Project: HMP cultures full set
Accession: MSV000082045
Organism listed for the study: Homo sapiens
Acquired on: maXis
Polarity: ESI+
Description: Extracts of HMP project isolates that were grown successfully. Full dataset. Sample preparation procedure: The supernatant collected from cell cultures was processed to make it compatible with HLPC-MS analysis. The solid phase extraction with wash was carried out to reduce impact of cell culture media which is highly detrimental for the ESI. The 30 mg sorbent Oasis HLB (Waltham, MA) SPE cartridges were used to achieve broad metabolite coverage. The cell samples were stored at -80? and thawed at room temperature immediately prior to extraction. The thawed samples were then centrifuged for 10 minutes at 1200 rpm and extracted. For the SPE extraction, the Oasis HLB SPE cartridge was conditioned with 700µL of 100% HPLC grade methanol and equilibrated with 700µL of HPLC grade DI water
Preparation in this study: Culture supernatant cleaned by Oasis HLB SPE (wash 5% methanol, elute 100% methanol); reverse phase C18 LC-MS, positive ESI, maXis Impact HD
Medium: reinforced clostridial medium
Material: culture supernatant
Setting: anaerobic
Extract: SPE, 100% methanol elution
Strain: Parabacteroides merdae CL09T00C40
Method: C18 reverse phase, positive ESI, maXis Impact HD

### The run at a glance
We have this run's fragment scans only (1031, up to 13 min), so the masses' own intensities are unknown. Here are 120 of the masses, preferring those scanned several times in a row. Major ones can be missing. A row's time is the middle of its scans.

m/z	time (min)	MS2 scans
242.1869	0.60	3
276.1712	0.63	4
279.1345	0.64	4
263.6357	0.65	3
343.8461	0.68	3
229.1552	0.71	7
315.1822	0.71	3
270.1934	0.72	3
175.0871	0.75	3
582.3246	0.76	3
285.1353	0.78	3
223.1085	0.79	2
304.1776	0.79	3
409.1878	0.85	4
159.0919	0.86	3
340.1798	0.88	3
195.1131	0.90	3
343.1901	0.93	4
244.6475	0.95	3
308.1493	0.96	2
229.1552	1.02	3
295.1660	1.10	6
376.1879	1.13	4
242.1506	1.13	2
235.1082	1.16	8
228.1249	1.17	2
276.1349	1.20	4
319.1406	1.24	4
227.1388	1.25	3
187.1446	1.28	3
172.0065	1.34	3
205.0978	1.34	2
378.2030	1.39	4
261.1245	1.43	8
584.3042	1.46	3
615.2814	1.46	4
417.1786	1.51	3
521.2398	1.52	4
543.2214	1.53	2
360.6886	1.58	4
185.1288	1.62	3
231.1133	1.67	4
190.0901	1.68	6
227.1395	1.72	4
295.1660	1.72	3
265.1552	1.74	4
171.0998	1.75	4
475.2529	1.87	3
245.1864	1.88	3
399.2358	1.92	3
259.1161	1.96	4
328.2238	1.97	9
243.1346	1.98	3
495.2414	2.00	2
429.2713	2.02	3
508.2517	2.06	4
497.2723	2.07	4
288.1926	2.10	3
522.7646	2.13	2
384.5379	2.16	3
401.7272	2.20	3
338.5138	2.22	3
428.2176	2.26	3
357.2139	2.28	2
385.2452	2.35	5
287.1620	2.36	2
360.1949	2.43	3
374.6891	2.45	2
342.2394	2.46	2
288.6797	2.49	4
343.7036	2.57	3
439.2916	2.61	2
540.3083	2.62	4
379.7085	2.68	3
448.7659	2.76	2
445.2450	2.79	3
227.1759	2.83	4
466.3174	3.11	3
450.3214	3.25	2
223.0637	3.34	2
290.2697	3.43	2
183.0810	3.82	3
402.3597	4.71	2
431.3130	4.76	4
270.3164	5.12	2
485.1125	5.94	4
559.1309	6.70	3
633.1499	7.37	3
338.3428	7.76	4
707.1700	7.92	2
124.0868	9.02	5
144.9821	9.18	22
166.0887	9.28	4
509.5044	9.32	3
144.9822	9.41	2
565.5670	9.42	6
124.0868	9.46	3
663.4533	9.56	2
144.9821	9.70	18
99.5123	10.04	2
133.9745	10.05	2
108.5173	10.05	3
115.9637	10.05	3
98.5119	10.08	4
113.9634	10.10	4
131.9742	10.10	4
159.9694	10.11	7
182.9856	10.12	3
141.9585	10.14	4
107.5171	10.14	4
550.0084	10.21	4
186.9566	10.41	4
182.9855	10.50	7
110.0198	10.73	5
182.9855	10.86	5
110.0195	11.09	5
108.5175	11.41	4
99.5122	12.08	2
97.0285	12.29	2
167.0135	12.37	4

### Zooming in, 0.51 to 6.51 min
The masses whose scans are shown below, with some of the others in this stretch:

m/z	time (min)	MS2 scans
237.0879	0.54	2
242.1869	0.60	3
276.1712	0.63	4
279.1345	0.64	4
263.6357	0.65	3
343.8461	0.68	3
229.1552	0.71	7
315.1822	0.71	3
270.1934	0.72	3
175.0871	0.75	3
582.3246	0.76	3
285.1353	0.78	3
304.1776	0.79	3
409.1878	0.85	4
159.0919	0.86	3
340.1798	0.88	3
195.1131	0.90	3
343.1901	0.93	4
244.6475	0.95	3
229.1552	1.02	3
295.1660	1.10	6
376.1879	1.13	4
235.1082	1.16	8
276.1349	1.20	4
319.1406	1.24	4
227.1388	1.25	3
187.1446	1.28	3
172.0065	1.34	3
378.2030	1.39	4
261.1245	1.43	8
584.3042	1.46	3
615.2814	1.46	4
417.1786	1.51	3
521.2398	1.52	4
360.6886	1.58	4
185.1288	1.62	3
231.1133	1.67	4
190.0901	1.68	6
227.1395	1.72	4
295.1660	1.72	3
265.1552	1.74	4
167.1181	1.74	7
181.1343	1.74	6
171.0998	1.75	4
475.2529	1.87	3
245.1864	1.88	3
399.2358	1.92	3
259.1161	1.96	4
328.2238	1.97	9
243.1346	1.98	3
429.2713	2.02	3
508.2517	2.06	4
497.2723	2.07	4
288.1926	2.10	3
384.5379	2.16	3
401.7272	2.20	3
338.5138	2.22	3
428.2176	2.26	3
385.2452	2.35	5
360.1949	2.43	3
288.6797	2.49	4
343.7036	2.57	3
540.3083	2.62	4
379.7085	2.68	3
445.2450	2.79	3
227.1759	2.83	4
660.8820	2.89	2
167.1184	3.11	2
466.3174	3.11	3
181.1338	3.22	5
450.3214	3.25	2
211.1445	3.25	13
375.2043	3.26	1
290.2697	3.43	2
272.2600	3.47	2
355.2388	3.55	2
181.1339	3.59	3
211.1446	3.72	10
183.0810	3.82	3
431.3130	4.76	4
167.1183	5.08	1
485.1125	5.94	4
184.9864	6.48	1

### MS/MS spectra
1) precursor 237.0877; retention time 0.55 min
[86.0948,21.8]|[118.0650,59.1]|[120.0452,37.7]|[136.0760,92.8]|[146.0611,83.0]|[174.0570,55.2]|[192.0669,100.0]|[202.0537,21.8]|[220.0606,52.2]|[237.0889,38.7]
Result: Probably not a sample metabolite as such: calcium adduct ion, CaC7H19NO5+. (p = 0.56)

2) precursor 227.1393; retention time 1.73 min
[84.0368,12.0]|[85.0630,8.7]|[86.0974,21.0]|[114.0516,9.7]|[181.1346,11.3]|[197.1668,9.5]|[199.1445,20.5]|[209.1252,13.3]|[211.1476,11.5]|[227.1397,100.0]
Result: Ion formula probably C11H19N2O3+.

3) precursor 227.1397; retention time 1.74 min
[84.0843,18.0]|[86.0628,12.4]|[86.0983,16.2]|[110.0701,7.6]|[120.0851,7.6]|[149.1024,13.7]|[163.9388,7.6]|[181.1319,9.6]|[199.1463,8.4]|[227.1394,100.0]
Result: Ion formula C11H19N2O3+; adduct and structure open. This scan alone may not settle the call.

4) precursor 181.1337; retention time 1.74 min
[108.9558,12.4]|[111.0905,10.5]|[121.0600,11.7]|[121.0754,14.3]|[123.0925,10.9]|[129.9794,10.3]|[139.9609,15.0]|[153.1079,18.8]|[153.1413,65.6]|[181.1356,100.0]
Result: By mass alone: 123.0925 C7H11N2+. No confident formula. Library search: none.

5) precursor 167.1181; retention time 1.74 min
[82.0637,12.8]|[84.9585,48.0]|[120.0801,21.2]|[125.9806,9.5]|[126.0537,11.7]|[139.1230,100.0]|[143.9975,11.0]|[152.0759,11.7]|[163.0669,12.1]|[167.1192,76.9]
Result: C9H15N2O+; most likely C9H14N2O as [M+H]+. No structure assigned. (p = 0.81).
Possible structures for C9H14N2O [M+H]+ (probability): spiro[1-azabicyclo[2.2.1]heptane-7,3'-pyrrolidine]-2'-one, O=C1NCCC12C1CCN2CC1 (14%); 3,4,4a,5,6,7-hexahydro-2H-cinnoline-1-carbaldehyde, O=CN1NCCC2CCCC=C21 (3%); N-(6-ethyl-4-methyl-3,4-dihydropyridin-2-yl)formamide, CCC1=CC(C)CC(NC=O)=N1 (3%); something else (80%)
Fragment ions: m/z 120.0801 C8H10N+; m/z 139.1230 C8H15N2+; m/z 167.1192 precursor

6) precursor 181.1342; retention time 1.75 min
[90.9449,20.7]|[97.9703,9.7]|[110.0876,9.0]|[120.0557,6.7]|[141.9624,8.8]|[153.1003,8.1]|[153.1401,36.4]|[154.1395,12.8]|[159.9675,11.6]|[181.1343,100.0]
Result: Ion formula C10H17N2O+; adduct and structure open. This scan alone may not settle the call.

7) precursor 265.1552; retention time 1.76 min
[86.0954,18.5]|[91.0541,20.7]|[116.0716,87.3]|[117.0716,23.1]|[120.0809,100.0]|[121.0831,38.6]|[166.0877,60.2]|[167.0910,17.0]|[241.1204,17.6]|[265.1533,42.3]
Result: C14H21N2O3+; most likely C14H20N2O3 as [M+H]+. No structure assigned. (p = 0.83). Likely class: Carboxylic acids and derivatives.
Possible structures for C14H20N2O3 [M+H]+ (probability): 2-(5-aminopentanoylamino)-3-phenylpropanoic acid, NCCCCC(=O)NC(Cc1ccccc1)C(=O)O (20%); something else (80%)
Fragment ions: m/z 86.0954 C5H12N+; m/z 91.0541 C7H7+; m/z 116.0716 C5H10NO2+; m/z 120.0809 C8H10N+; m/z 265.1533 precursor

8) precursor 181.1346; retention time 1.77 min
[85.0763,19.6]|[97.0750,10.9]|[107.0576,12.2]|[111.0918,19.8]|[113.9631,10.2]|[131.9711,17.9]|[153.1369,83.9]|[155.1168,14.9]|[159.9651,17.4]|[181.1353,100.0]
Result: By mass alone: 111.0918 C6H11N2+, 85.0763 C4H9N2+. No confident formula. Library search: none.

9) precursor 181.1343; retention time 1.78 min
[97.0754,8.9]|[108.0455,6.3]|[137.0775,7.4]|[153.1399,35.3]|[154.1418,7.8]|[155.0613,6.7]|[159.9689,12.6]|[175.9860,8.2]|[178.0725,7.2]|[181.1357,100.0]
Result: Precursor loses CO to 153.1399. By mass alone: 108.0455 C6H6NO+. No confident formula. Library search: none.

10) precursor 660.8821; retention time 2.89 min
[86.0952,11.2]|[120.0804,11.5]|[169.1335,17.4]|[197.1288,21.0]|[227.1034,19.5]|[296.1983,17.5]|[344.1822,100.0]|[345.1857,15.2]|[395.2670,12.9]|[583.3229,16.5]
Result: By mass alone: 120.0804 C8H10N+, 86.0952 C5H12N+. No confident formula. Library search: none.

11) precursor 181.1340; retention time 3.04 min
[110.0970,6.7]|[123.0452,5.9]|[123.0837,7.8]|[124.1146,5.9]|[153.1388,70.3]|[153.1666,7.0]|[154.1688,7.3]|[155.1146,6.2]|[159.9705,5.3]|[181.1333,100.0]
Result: C10H17N2O+; most likely C10H16N2O as [M+H]+. No structure assigned. (p = 0.88).
Possible structures for C10H16N2O [M+H]+ (probability): Smipine, O=CN1CCCCC1C1=NCCC1 (11%); CC12CCCCCC1=NCC(=O)N2 (4%); C=C1CCC2C(C1)NC(=O)CN2C (3%); something else (82%)
Fragment ions: m/z 110.0970 C7H12N+; m/z 153.1388 C9H17N2+; m/z 181.1333 precursor

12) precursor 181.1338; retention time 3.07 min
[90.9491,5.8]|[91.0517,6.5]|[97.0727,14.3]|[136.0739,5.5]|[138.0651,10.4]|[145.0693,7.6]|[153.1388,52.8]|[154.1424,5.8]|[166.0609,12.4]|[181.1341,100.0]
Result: C10H17N2O+; most likely C10H16N2O as [M+H]+. No structure assigned.

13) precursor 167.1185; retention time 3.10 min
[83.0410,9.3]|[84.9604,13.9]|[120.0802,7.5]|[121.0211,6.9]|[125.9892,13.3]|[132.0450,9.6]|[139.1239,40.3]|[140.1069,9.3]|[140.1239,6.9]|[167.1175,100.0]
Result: Ion formula probably C9H15N2O+. This scan alone may not settle the call.

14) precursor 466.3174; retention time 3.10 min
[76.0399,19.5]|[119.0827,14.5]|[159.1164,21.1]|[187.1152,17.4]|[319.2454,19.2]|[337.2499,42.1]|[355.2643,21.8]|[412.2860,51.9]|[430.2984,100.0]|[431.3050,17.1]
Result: Ion formula C26H44NO6+; adduct and structure open. (p = 0.99). Likely class: Steroids and steroid derivatives.
Fragment ions: m/z 76.0399 C2H6NO2+; m/z 159.1164 C12H15+; m/z 319.2454 C17H35O5+; m/z 337.2499 C24H33O+; m/z 355.2643 C24H35O2+; m/z 412.2860 C26H38NO3+; m/z 431.3050 C26H41NO4+•

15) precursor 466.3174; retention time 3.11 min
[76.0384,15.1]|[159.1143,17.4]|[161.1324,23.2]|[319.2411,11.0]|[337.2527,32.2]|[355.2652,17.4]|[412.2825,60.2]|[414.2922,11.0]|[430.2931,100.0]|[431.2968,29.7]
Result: C26H44NO6+; most likely C26H43NO6 as [M+H]+. No structure assigned. (p = 0.72). Likely class: Steroids and steroid derivatives.
Possible structures for C26H43NO6 [M+H]+ (probability): glycohyocholic acid, CC(CCC(=O)NCC(=O)O)C1CCC2C3C(O)C(O)C4CC(O)CCC4(C)C3CCC12C (14%); CC(CCC(=O)NCC(=O)O)C1CCC2C3(O)CCC4CC(O)CCC4(C)C3CC(O)C12C (5%); something else (81%)
Fragment ions: m/z 76.0384 C2H6NO2+; m/z 161.1324 C12H17+; m/z 319.2411 C24H31+; m/z 337.2527 C24H33O+; m/z 355.2652 C24H35O2+; m/z 412.2825 C26H38NO3+; m/z 430.2931 C26H40NO4+

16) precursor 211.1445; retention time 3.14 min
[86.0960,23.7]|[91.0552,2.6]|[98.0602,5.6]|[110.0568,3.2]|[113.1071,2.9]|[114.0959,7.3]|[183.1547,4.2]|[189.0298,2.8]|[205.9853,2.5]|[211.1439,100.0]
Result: C11H19N2O2+; most likely C11H18N2O2 as [M+H]+. No structure assigned. (p = 0.87). Likely class: Carboxylic acids and derivatives.
Possible structures for C11H18N2O2 [M+H]+ (probability): Cyclo(proline-leucine), CC(C)CC1NC(=O)C2CCCN2C1=O (21%); CCCCC1NC(=O)C2CCCN2C1=O (7%); something else (72%)
Fragment ions: m/z 86.0960 C5H12N+; m/z 91.0552 C7H7+; m/z 98.0602 C5H8NO+; m/z 113.1071 C6H13N2+; m/z 211.1439 precursor

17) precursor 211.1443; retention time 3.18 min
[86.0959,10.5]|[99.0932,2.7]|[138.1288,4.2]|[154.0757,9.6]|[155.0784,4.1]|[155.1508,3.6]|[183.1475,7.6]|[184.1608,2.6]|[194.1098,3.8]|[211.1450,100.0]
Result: C11H19N2O2+; most likely C11H18N2O2 as [M+H]+. No structure assigned.

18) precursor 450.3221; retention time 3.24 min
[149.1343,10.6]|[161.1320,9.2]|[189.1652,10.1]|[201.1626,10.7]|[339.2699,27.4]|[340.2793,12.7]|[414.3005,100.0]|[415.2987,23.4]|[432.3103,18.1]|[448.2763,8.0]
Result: C26H44NO5+; most likely C26H43NO5 as [M+H]+. No structure assigned. (p = 0.90).
Possible structures for C26H43NO5 [M+H]+ (probability): glycodeoxycholic acid, CC(CCC(=O)NCC(=O)O)C1CCC2C3CCC4CC(O)CCC4(C)C3CC(O)C12C (26%); Glycohyodeoxycholic acid, CC(CCC(=O)NCC(=O)O)C1CCC2C3CC(O)C4CC(O)CCC4(C)C3CCC12C (3%); something else (71%)
Fragment ions: m/z 161.1320 C12H17+; m/z 201.1626 C15H21+; m/z 339.2699 C24H35O+; m/z 414.3005 C26H40NO3+; m/z 432.3103 C26H42NO4+

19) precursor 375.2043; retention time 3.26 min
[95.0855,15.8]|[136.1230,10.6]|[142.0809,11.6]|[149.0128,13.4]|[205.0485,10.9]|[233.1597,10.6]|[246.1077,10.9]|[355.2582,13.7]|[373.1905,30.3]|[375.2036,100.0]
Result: By mass alone: 95.0855 C7H11+. No confident formula. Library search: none.

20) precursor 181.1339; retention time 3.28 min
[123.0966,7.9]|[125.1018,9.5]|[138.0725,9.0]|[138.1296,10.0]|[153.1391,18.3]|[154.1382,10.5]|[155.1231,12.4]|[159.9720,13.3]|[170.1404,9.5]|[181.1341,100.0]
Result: Ion formula probably C10H17N2O+.

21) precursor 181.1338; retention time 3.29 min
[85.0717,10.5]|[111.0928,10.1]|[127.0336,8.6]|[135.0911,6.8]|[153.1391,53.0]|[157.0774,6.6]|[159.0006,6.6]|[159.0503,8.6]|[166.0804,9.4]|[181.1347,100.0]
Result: C10H17N2O+; most likely C10H16N2O as [M+H]+. No structure assigned.

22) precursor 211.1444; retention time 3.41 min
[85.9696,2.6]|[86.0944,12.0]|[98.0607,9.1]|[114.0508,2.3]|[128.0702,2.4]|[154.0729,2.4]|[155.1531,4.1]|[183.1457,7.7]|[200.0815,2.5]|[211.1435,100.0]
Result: Ion formula C11H19N2O2+; adduct and structure open.

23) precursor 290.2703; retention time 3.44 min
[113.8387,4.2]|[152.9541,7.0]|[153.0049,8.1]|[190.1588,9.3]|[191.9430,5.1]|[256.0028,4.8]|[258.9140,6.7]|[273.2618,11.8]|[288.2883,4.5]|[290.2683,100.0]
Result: Ion formula probably C16H36NO3+. This scan alone may not settle the call.

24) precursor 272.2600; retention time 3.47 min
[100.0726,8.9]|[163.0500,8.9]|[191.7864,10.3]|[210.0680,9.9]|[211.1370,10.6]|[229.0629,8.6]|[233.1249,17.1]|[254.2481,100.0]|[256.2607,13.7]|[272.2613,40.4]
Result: Ion formula C16H34NO2+; adduct and structure open. This scan alone may not settle the call. (p = 0.92).
Possible structures for C16H33NO2 [M+H]+ (probability): 3-dehydrohexadecasphinganine, CCCCCCCCCCCCCC(=O)C(N)CO (12%); something else (88%)
Fragment ions: m/z 254.2481 C16H32NO+; m/z 272.2613 precursor

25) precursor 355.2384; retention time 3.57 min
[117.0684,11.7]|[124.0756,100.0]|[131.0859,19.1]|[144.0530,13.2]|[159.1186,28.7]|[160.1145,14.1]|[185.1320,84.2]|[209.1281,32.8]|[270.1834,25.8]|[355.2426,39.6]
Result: Ion formula probably C22H31N2O2+. (p = 0.77).
Fragment ions: m/z 124.0756 C7H10NO+; m/z 131.0859 C10H11+; m/z 185.1320 C14H17+; m/z 209.1281 C11H17N2O2+; m/z 270.1834 C18H24NO+

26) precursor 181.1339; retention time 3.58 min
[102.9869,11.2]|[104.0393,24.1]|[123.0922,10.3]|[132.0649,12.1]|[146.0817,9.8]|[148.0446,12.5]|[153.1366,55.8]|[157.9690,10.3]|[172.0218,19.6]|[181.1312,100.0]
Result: By mass alone: 123.0922 C7H11N2+. No confident formula. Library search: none.

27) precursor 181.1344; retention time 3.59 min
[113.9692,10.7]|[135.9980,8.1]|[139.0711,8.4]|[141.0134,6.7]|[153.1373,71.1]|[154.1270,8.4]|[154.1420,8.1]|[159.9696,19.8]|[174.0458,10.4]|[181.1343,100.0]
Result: Ion formula probably C10H17N2O+. This scan alone may not settle the call.

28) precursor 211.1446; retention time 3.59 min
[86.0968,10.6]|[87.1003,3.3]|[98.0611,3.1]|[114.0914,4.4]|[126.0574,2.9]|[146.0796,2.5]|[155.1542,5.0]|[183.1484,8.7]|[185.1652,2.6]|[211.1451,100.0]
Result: [M+H]+ of C11H18N2O2; a weak lead is Cyclo(proline-leucine), CC(C)CC1NC(=O)C2CCCN2C1=O or something close to it. (p = 0.65). Likely class: Carboxylic acids and derivatives.
Possible structures for C11H18N2O2 [M+H]+ (probability): Cyclo(proline-leucine), CC(C)CC1NC(=O)C2CCCN2C1=O (43%); CCCCC1NC(=O)C2CCCN2C1=O (9%); something else (48%)
Fragment ions: m/z 86.0968 C5H12N+; m/z 98.0611 C5H8NO+; m/z 114.0914 C6H12NO+; m/z 155.1542 C9H19N2+; m/z 183.1484 C10H19N2O+; m/z 211.1451 precursor

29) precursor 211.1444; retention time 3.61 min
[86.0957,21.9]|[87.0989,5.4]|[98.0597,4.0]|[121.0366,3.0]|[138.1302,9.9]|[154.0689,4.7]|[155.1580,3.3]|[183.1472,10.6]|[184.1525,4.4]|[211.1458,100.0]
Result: C11H19N2O2+; most likely C11H18N2O2 as [M+H]+. No structure assigned.

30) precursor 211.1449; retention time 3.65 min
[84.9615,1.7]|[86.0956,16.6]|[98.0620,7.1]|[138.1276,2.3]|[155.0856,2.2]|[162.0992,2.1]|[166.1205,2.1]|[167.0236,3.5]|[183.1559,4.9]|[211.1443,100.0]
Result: Ion formula probably C11H19N2O2+.

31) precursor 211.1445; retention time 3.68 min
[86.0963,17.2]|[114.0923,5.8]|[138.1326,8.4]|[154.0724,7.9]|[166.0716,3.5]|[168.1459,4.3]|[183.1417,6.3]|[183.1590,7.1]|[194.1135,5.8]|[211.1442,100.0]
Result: C11H19N2O2+; most likely C11H18N2O2 as [M+H]+. No structure assigned.

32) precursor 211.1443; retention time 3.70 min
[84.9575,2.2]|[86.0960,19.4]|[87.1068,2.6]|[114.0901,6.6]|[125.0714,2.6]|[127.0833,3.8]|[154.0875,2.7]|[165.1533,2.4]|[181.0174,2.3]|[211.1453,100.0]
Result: C11H19N2O2+; most likely C11H18N2O2 as [M+H]+. No structure assigned. (p = 0.72).
Possible structures for C11H18N2O2 [M+H]+ (probability): CCCCC1NC(=O)C2CCCN2C1=O (10%); Cyclo(proline-leucine), CC(C)CC1NC(=O)C2CCCN2C1=O (8%); something else (82%)
Fragment ions: m/z 86.0960 C5H12N+; m/z 114.0901 C6H12NO+; m/z 125.0714 C6H9N2O+; m/z 211.1453 precursor

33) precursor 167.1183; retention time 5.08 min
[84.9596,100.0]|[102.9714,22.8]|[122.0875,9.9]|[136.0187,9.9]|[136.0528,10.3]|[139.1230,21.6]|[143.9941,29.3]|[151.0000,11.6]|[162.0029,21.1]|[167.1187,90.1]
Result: Precursor loses CO to 139.1230. By mass alone: 139.1230 C8H15N2+. No confident formula. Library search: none.

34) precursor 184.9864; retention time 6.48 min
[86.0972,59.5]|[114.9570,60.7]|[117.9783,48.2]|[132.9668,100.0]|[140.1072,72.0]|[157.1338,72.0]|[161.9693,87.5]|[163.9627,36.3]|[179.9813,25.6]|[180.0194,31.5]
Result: No confident formula. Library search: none.

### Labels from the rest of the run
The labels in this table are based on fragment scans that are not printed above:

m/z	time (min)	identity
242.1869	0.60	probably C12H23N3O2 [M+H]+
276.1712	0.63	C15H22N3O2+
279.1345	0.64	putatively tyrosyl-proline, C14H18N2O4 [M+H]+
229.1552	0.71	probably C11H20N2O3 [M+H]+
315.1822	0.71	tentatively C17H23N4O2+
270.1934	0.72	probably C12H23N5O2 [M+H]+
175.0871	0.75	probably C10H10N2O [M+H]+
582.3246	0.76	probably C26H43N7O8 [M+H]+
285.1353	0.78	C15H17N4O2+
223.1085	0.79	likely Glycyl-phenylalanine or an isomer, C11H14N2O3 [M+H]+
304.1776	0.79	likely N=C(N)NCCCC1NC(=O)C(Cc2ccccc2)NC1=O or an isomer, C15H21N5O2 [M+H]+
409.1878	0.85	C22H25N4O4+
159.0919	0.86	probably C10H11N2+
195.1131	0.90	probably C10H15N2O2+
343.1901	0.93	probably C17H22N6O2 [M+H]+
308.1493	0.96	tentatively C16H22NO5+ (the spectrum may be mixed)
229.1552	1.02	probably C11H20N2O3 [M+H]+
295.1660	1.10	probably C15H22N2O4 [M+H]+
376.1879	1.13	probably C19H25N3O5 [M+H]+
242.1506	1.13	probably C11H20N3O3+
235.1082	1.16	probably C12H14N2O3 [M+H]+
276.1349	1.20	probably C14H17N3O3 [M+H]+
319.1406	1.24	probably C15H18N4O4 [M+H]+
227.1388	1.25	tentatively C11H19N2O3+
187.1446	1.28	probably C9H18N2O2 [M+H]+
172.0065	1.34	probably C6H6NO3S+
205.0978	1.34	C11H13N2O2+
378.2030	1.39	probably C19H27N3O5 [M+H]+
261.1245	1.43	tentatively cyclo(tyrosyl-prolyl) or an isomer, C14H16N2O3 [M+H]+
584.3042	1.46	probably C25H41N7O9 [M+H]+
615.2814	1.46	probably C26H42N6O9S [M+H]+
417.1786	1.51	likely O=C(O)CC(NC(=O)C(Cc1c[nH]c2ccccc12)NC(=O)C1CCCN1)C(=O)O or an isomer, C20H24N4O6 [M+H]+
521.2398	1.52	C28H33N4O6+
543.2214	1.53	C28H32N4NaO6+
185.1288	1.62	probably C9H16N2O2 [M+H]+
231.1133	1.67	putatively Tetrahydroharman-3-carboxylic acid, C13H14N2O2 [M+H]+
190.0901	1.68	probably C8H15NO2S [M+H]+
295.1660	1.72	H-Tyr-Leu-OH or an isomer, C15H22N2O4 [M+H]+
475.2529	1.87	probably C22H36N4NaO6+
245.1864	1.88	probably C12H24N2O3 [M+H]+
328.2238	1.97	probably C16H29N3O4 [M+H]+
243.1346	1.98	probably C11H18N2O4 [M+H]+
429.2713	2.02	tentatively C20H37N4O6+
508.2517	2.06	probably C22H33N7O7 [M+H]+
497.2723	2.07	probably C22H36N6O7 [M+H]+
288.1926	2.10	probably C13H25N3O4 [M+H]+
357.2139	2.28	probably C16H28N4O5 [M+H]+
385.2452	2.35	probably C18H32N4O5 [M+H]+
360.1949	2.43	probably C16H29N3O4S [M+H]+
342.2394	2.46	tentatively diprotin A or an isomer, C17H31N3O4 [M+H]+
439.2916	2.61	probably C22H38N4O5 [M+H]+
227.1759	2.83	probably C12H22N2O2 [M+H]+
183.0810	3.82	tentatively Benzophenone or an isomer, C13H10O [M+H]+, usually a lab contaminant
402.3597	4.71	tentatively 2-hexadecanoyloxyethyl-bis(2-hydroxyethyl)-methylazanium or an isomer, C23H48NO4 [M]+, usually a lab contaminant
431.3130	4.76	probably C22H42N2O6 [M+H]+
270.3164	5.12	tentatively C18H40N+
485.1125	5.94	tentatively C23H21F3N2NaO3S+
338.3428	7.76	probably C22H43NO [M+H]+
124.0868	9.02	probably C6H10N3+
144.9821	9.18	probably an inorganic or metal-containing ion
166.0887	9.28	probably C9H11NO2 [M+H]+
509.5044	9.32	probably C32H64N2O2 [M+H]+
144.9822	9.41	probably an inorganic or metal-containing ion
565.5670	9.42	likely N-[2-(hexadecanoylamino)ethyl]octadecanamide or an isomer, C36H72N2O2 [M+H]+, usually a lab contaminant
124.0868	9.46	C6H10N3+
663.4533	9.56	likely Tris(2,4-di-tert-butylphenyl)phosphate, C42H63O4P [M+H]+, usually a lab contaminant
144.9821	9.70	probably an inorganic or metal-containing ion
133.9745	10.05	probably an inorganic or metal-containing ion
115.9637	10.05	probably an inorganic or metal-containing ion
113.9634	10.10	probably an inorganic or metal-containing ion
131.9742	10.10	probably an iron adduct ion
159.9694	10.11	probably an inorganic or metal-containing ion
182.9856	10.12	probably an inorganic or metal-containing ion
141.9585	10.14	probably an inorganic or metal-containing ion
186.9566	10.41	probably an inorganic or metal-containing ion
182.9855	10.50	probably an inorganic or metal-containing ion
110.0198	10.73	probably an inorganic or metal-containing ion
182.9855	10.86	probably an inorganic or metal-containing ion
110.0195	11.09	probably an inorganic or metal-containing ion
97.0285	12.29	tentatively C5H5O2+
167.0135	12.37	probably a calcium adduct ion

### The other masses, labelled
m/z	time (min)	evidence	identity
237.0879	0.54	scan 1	probably a calcium adduct ion
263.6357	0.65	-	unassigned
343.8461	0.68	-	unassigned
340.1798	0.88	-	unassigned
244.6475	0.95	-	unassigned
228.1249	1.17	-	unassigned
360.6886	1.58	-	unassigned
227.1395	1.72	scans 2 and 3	tentatively C11H19N2O3+
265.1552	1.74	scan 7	probably C14H20N2O3 [M+H]+
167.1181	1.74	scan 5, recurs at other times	probably C9H14N2O [M+H]+ (perhaps background, or a peak's tail)
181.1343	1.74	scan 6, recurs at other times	probably C10H17N2O+ (perhaps background, or a peak's tail)
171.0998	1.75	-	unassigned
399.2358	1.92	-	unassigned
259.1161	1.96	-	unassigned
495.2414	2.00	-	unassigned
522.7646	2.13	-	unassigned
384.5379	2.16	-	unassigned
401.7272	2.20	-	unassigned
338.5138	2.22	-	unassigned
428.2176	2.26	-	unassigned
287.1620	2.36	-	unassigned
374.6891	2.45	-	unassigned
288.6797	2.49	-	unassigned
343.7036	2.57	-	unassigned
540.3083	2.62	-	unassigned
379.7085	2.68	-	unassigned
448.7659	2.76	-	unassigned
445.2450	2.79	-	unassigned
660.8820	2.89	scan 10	unassigned
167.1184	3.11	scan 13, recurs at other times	tentatively C9H15N2O+ (perhaps background, or a peak's tail)
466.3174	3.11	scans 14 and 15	probably C26H43NO6 [M+H]+
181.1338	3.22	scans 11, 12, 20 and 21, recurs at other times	probably C10H16N2O [M+H]+ (perhaps background, or a peak's tail)
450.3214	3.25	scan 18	probably C26H43NO5 [M+H]+
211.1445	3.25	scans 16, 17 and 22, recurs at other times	probably C11H18N2O2 [M+H]+ (perhaps background, or a peak's tail)
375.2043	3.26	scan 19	unassigned
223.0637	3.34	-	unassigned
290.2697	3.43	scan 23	tentatively C16H36NO3+
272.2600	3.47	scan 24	probably C16H34NO2+
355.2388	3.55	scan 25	tentatively C22H31N2O2+
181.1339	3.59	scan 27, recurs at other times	tentatively C10H17N2O+ (perhaps background, or a peak's tail)
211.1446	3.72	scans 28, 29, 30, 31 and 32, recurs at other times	tentatively Cyclo(proline-leucine) or an isomer, C11H18N2O2 [M+H]+ (perhaps background, or a peak's tail)
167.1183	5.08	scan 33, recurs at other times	unassigned (perhaps background, or a peak's tail)
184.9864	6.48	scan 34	unassigned
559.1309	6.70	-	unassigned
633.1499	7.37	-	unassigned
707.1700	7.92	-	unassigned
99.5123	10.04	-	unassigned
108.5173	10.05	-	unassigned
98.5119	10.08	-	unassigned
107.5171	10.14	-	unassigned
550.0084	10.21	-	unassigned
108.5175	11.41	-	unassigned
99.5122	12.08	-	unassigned